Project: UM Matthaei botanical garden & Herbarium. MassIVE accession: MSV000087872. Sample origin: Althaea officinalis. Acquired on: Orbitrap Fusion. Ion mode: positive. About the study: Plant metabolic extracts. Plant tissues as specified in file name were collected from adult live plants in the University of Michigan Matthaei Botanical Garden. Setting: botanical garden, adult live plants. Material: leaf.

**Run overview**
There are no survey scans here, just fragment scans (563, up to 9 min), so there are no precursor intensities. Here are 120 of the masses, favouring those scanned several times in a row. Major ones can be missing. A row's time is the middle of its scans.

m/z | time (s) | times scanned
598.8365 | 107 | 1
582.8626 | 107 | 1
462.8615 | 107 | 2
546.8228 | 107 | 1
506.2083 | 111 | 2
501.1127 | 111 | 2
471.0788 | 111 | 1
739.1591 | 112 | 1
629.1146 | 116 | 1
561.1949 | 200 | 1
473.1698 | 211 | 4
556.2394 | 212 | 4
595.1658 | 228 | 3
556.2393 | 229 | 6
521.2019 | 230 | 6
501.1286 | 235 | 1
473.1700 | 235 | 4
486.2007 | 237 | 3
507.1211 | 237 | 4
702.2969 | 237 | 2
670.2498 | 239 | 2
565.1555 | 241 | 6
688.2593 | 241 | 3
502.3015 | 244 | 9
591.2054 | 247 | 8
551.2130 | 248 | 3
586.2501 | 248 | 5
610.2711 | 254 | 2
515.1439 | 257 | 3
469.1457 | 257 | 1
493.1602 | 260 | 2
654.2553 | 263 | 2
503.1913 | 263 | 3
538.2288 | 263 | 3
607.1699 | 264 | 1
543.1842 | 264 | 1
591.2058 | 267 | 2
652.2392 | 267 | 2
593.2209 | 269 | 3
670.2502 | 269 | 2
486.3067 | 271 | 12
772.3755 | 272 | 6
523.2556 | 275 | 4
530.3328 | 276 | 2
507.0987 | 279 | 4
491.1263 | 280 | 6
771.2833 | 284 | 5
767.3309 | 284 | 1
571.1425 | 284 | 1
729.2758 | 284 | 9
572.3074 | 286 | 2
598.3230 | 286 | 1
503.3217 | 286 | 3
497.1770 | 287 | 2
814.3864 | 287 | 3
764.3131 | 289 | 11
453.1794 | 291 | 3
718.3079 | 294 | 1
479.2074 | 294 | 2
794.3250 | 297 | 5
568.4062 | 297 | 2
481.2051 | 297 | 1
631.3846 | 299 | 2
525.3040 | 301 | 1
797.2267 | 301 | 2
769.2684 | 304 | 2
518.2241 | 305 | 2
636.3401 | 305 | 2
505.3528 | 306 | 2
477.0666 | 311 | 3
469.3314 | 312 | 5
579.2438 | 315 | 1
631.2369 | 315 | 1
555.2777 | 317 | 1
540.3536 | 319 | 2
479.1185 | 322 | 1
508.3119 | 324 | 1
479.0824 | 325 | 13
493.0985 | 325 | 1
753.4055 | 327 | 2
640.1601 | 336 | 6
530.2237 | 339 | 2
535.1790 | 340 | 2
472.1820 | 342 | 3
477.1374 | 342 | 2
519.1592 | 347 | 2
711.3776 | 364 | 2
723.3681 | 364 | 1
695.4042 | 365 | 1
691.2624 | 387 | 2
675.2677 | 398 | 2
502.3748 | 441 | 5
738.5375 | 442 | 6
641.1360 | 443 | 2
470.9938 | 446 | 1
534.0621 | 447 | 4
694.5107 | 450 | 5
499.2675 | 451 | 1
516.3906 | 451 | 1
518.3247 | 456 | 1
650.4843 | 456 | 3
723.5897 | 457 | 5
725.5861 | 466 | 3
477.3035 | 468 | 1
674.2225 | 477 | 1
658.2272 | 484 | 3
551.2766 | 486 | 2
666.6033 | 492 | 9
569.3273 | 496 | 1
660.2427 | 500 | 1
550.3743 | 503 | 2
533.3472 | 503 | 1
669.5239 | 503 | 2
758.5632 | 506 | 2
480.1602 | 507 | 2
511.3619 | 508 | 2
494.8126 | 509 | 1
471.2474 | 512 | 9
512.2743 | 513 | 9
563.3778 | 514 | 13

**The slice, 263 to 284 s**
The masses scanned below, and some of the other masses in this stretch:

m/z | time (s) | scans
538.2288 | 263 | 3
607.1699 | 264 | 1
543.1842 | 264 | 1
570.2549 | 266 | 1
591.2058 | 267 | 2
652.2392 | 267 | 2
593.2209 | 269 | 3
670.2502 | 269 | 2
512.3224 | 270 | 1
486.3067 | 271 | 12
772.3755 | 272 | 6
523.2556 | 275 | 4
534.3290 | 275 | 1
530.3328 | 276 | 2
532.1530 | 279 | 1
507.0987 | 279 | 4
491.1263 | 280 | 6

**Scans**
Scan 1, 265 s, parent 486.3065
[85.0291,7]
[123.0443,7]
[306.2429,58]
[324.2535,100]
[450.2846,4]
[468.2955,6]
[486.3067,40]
Likely formula C25H43NO8 ([M+H]+, ion C25H44NO8+).
Peak assignments:
  85.0291 C4H5O2+
  123.0443 C7H7O2+
  306.2429 C19H32NO2+
  324.2535 C19H34NO3+
  450.2846 C25H40NO6+
  468.2955 C25H42NO7+
  486.3067 C25H44NO8+ (precursor)

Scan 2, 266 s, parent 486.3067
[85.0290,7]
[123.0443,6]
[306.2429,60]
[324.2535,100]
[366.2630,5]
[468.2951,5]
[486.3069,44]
Likely formula C25H43NO8 ([M+H]+, ion C25H44NO8+).
Peak assignments:
  85.0290 C4H5O2+
  123.0443 C7H7O2+
  306.2429 C19H32NO2+
  324.2535 C19H34NO3+
  366.2630 C21H36NO4+
  468.2951 C25H42NO7+
  486.3069 C25H44NO8+ (precursor)

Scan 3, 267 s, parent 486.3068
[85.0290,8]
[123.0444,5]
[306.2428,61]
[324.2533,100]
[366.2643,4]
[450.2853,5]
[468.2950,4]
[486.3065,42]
Likely formula C25H43NO8 ([M+H]+, ion C25H44NO8+).
Peak assignments:
  85.0290 C4H5O2+
  123.0444 C7H7O2+
  306.2428 C19H32NO2+
  324.2533 C19H34NO3+
  366.2643 C21H36NO4+
  450.2853 C25H40NO6+
  468.2950 C25H42NO7+
  486.3065 C25H44NO8+ (precursor)

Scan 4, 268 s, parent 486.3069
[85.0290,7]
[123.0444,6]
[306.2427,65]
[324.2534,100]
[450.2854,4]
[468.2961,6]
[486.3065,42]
Likely formula C25H43NO8 ([M+H]+, ion C25H44NO8+).
Peak assignments:
  85.0290 C4H5O2+
  123.0444 C7H7O2+
  306.2427 C19H32NO2+
  324.2534 C19H34NO3+
  450.2854 C25H40NO6+
  468.2961 C25H42NO7+
  486.3065 C25H44NO8+ (precursor)

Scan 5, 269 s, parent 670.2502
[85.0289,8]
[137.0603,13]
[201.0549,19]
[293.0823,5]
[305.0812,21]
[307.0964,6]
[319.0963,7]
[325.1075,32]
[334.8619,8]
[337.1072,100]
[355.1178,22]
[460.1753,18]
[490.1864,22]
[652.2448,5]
Likely formula C34H39NO13 ([M+H]+, ion C34H40NO13+). Likely class: 2-arylbenzofuran flavonoids.
Peak assignments:
  85.0289 C4H5O2+
  137.0603 C8H9O2+
  201.0549 C12H9O3+
  293.0823 C18H13O4+
  305.0812 C19H13O4+
  307.0964 C19H15O4+
  319.0963 C20H15O4+
  325.1075 C19H17O5+
  337.1072 C20H17O5+
  355.1178 C20H19O6+
  460.1753 C27H26NO6+
  490.1864 C28H28NO7+

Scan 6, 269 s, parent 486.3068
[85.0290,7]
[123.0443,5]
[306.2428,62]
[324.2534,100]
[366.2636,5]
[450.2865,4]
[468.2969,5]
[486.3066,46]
Likely formula C25H43NO8 ([M+H]+, ion C25H44NO8+).
Peak assignments:
  85.0290 C4H5O2+
  123.0443 C7H7O2+
  306.2428 C19H32NO2+
  324.2534 C19H34NO3+
  366.2636 C21H36NO4+
  450.2865 C25H40NO6+
  468.2969 C25H42NO7+
  486.3066 C25H44NO8+ (precursor)

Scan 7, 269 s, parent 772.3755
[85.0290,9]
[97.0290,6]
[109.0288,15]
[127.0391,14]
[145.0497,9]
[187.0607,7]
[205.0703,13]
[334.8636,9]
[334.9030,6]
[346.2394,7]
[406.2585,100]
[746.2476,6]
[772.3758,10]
Likely formula C37H57NO16 ([M+H]+, ion C37H58NO16+).
Peak assignments:
  85.0290 C4H5O2+
  97.0290 C5H5O2+
  109.0288 C6H5O2+
  127.0391 C6H7O3+
  145.0497 C6H9O4+
  187.0607 C8H11O5+
  205.0703 C8H13O6+
  346.2394 C21H32NO3+
  406.2585 C23H36NO5+
  772.3758 C37H58NO16+ (precursor)

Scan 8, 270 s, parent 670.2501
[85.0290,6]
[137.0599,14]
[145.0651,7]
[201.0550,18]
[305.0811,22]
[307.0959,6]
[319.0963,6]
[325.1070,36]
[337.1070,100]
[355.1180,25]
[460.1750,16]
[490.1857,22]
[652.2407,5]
Likely formula C34H39NO13 ([M+H]+, ion C34H40NO13+). Likely class: 2-arylbenzofuran flavonoids.
Peak assignments:
  85.0290 C4H5O2+
  137.0599 C8H9O2+
  145.0651 C10H9O+
  201.0550 C12H9O3+
  305.0811 C19H13O4+
  307.0959 C19H15O4+
  319.0963 C20H15O4+
  325.1070 C19H17O5+
  337.1070 C20H17O5+
  355.1180 C20H19O6+
  460.1750 C27H26NO6+
  490.1857 C28H28NO7+
  652.2407 C34H38NO12+

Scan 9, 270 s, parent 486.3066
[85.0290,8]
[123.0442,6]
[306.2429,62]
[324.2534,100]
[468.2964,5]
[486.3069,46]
Likely formula C25H43NO8 ([M+H]+, ion C25H44NO8+).
Peak assignments:
  85.0290 C4H5O2+
  123.0442 C7H7O2+
  306.2429 C19H32NO2+
  324.2534 C19H34NO3+
  468.2964 C25H42NO7+
  486.3069 C25H44NO8+ (precursor)

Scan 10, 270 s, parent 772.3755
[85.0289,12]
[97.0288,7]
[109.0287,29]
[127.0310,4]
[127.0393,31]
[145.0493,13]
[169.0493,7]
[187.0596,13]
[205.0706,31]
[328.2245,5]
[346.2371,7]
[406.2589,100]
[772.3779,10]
Likely formula C37H57NO16 ([M+H]+, ion C37H58NO16+).
Peak assignments:
  85.0289 C4H5O2+
  97.0288 C5H5O2+
  109.0287 C6H5O2+
  127.0393 C6H7O3+
  145.0493 C6H9O4+
  169.0493 C8H9O4+
  187.0596 C8H11O5+
  205.0706 C8H13O6+
  346.2371 C21H32NO3+
  406.2589 C23H36NO5+
  772.3779 C37H58NO16+ (precursor)

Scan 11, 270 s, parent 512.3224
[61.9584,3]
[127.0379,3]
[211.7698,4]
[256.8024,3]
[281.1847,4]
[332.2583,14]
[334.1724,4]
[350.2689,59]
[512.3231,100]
Likely formula C27H45NO8 ([M+H]+, ion C27H46NO8+).
Peak assignments:
  332.2583 C21H34NO2+
  350.2689 C21H36NO3+
  512.3231 C27H46NO8+ (precursor)

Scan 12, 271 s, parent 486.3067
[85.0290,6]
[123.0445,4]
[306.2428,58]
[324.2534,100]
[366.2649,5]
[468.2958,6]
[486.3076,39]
Likely formula C25H43NO8 ([M+H]+, ion C25H44NO8+).
Peak assignments:
  85.0290 C4H5O2+
  123.0445 C7H7O2+
  306.2428 C19H32NO2+
  324.2534 C19H34NO3+
  366.2649 C21H36NO4+
  468.2958 C25H42NO7+
  486.3076 C25H44NO8+ (precursor)

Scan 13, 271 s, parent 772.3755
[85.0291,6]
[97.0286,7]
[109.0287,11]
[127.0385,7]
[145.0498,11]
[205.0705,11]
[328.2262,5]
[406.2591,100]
The ion is C37H58NO16+.
Peak assignments:
  85.0291 C4H5O2+
  97.0286 C5H5O2+
  109.0287 C6H5O2+
  127.0385 C6H7O3+
  145.0498 C6H9O4+
  205.0705 C8H13O6+
  328.2262 C21H30NO2+
  406.2591 C23H36NO5+

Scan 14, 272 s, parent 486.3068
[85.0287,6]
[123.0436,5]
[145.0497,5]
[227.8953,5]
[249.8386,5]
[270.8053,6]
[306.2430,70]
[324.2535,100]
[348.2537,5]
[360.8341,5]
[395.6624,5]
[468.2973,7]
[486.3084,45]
Likely formula C25H43NO8 ([M+H]+, ion C25H44NO8+).
Peak assignments:
  85.0287 C4H5O2+
  123.0436 C7H7O2+
  145.0497 C6H9O4+
  306.2430 C19H32NO2+
  324.2535 C19H34NO3+
  348.2537 C21H34NO3+
  468.2973 C25H42NO7+
  486.3084 C25H44NO8+ (precursor)

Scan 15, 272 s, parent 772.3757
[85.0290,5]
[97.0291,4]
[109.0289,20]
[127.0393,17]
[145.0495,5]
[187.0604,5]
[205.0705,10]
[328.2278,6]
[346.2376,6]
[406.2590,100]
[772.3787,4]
Likely formula C37H57NO16 ([M+H]+, ion C37H58NO16+).
Peak assignments:
  85.0290 C4H5O2+
  97.0291 C5H5O2+
  109.0289 C6H5O2+
  127.0393 C6H7O3+
  145.0495 C6H9O4+
  187.0604 C8H11O5+
  205.0705 C8H13O6+
  328.2278 C21H30NO2+
  346.2376 C21H32NO3+
  406.2590 C23H36NO5+
  772.3787 C37H58NO16+ (precursor)

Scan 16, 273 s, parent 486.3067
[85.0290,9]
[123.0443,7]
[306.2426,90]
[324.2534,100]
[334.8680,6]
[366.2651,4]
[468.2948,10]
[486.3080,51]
Likely formula C25H43NO8 ([M+H]+, ion C25H44NO8+).
Peak assignments:
  85.0290 C4H5O2+
  123.0443 C7H7O2+
  306.2426 C19H32NO2+
  324.2534 C19H34NO3+
  366.2651 C21H36NO4+
  468.2948 C25H42NO7+
  486.3080 C25H44NO8+ (precursor)

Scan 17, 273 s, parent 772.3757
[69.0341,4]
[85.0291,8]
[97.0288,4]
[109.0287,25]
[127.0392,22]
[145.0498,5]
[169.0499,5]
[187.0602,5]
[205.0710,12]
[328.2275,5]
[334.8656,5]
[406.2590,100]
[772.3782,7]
The ion is C37H58NO16+.
Peak assignments:
  69.0341 C4H5O+
  85.0291 C4H5O2+
  97.0288 C5H5O2+
  109.0287 C6H5O2+
  127.0392 C6H7O3+
  145.0498 C6H9O4+
  169.0499 C8H9O4+
  187.0602 C8H11O5+
  205.0710 C8H13O6+
  328.2275 C21H30NO2+
  406.2590 C23H36NO5+
  772.3782 C37H58NO16+ (precursor)

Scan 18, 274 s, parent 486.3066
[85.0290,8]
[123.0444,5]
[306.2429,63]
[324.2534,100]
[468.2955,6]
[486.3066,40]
Likely formula C25H43NO8 ([M+H]+, ion C25H44NO8+).
Peak assignments:
  85.0290 C4H5O2+
  123.0444 C7H7O2+
  306.2429 C19H32NO2+
  324.2534 C19H34NO3+
  468.2955 C25H42NO7+
  486.3066 C25H44NO8+ (precursor)

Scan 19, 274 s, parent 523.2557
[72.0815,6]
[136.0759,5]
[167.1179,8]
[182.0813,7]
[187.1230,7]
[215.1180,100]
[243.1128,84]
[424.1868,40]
Likely formula C28H34N4O6 ([M+H]+, ion C28H35N4O6+). Likely class: Carboxylic acids and derivatives.
Peak assignments:
  72.0815 C4H10N+
  136.0759 C8H10NO+
  167.1179 C9H15N2O+
  182.0813 C9H12NO3+
  187.1230 C12H15N2+
  215.1180 C13H15N2O+
  243.1128 C14H15N2O2+
  424.1868 C23H26N3O5+

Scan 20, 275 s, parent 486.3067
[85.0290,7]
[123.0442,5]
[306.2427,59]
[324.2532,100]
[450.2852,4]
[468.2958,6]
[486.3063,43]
Likely formula C25H43NO8 ([M+H]+, ion C25H44NO8+).
Peak assignments:
  85.0290 C4H5O2+
  123.0442 C7H7O2+
  306.2427 C19H32NO2+
  324.2532 C19H34NO3+
  450.2852 C25H40NO6+
  468.2958 C25H42NO7+
  486.3063 C25H44NO8+ (precursor)

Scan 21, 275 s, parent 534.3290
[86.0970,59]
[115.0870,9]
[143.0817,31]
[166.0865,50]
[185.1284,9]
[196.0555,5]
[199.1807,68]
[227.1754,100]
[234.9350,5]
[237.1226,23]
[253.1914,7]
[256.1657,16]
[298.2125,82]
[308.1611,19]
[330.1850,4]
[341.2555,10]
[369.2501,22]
Likely formula C27H43N5O6 ([M+H]+, ion C27H44N5O6+). Likely class: Polypeptides.
Peak assignments:
  86.0970 C5H12N+
  115.0870 C5H11N2O+
  143.0817 C6H11N2O2+
  166.0865 C9H12NO2+
  185.1284 C9H17N2O2+
  199.1807 C11H23N2O+
  227.1754 C12H23N2O2+
  253.1914 C14H25N2O2+
  256.1657 C12H22N3O3+
  298.2125 C15H28N3O3+
  308.1611 C15H22N3O4+
  341.2555 C17H33N4O3+
  369.2501 C18H33N4O4+
Ranked candidates for C27H43N5O6 [M+H]+:
  8% CC(C)CC(N)C(=O)NC(CC(C)C)C(=O)NC(C)C(=O)NC(C)C(=O)NC(Cc1ccccc1)C(=O)O (in silico)
  3% CCC(C)C(N)C(=O)NC(CC(C)C)C(=O)NC(C)C(=O)NC(C)C(=O)NC(Cc1ccccc1)C(=O)O (in silico)
  89% not listed

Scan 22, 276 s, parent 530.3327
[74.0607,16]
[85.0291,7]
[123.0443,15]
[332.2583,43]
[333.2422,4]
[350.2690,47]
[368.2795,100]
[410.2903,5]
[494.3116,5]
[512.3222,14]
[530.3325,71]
Likely formula C27H47NO9 ([M+H]+, ion C27H48NO9+). Likely class: Fatty Acyls.
Peak assignments:
  74.0607 C3H8NO+
  85.0291 C4H5O2+
  123.0443 C7H7O2+
  332.2583 C21H34NO2+
  333.2422 C21H33O3+
  350.2690 C21H36NO3+
  368.2795 C21H38NO4+
  410.2903 C23H40NO5+
  494.3116 C27H44NO7+
  512.3222 C27H46NO8+
  530.3325 C27H48NO9+ (precursor)

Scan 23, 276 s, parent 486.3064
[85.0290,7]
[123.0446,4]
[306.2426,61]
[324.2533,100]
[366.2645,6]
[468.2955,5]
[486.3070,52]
Likely formula C25H43NO8 ([M+H]+, ion C25H44NO8+).
Peak assignments:
  85.0290 C4H5O2+
  123.0446 C7H7O2+
  306.2426 C19H32NO2+
  324.2533 C19H34NO3+
  366.2645 C21H36NO4+
  468.2955 C25H42NO7+
  486.3070 C25H44NO8+ (precursor)

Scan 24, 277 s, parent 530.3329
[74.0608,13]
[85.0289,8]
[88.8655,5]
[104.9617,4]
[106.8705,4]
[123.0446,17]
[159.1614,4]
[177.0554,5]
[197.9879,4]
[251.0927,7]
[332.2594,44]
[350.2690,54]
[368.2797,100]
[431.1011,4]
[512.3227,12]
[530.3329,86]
Likely formula C27H47NO9 ([M+H]+, ion C27H48NO9+). Likely class: Fatty Acyls.
Peak assignments:
  74.0608 C3H8NO+
  85.0289 C4H5O2+
  123.0446 C7H7O2+
  177.0554 C10H9O3+
  197.9879 C3H4NO9+
  251.0927 C13H15O5+
  332.2594 C21H34NO2+
  350.2690 C21H36NO3+
  368.2797 C21H38NO4+
  512.3227 C27H46NO8+
  530.3329 C27H48NO9+ (precursor)

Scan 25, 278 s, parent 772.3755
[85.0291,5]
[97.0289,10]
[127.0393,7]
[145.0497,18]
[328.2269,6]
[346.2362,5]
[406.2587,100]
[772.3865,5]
The ion is C37H58NO16+.
Peak assignments:
  85.0291 C4H5O2+
  97.0289 C5H5O2+
  127.0393 C6H7O3+
  145.0497 C6H9O4+
  328.2269 C21H30NO2+
  406.2587 C23H36NO5+

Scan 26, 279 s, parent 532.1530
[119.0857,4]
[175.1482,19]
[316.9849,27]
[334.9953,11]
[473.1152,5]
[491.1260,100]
Tentative composition C26H27O12+. What was isolated is the M+1 isotope of that ion.

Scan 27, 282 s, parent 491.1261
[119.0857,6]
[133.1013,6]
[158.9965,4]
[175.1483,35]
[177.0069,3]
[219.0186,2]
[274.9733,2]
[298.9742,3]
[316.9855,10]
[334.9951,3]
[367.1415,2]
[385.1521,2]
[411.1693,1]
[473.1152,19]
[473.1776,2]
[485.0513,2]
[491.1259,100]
Level 4: C19H20FN8O5S+.
Peak assignments:
  119.0857 C9H11+
  133.1013 C10H13+
  385.1521 C17H18FN8O2+
  411.1693 C19H20FN8O2+
  473.1152 C19H18FN8O4S+
  491.1259 C19H20FN8O5S+ (precursor)

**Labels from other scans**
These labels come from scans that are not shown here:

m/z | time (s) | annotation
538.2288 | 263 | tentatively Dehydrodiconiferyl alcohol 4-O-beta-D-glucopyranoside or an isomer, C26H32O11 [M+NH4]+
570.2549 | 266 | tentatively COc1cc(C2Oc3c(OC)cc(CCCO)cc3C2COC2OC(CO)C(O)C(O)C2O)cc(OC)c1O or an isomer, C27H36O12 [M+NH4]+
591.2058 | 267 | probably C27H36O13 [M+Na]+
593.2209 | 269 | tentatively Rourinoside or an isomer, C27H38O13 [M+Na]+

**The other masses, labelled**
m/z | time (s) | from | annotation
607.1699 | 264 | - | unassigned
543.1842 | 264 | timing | probably [M+Na]+ of the molecule that gives 538.2288 (C26H32O11)
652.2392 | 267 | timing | probably [M+H-H2O]+ of the molecule that gives 670.2502 (C34H39NO13)
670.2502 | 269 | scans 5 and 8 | probably C34H39NO13 [M+H]+
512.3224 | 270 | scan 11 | probably C27H45NO8 [M+H]+
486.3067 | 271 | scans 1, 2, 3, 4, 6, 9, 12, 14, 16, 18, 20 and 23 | probably C25H43NO8 [M+H]+
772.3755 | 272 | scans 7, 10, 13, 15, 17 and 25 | probably C37H57NO16 [M+H]+
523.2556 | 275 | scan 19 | probably C28H34N4O6 [M+H]+
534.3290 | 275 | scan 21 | probably C27H43N5O6 [M+H]+
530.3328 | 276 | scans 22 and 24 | probably C27H47NO9 [M+H]+
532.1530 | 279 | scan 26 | perhaps an isotope peak of C26H27O12+
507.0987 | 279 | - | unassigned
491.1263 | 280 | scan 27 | C19H20FN8O5S+

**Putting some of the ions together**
- At 263 s, 2 masses probably come from one molecule, tentatively Dehydrodiconiferyl alcohol 4-O-beta-D-glucopyranoside or an isomer (C26H32O11): 538.2288 [M+NH4]+ and 543.1842 [M+Na]+.
- At 269 s, 2 masses probably come from one molecule, C34H39NO13: 670.2502 [M+H]+ and 652.2392 [M+H-H2O]+.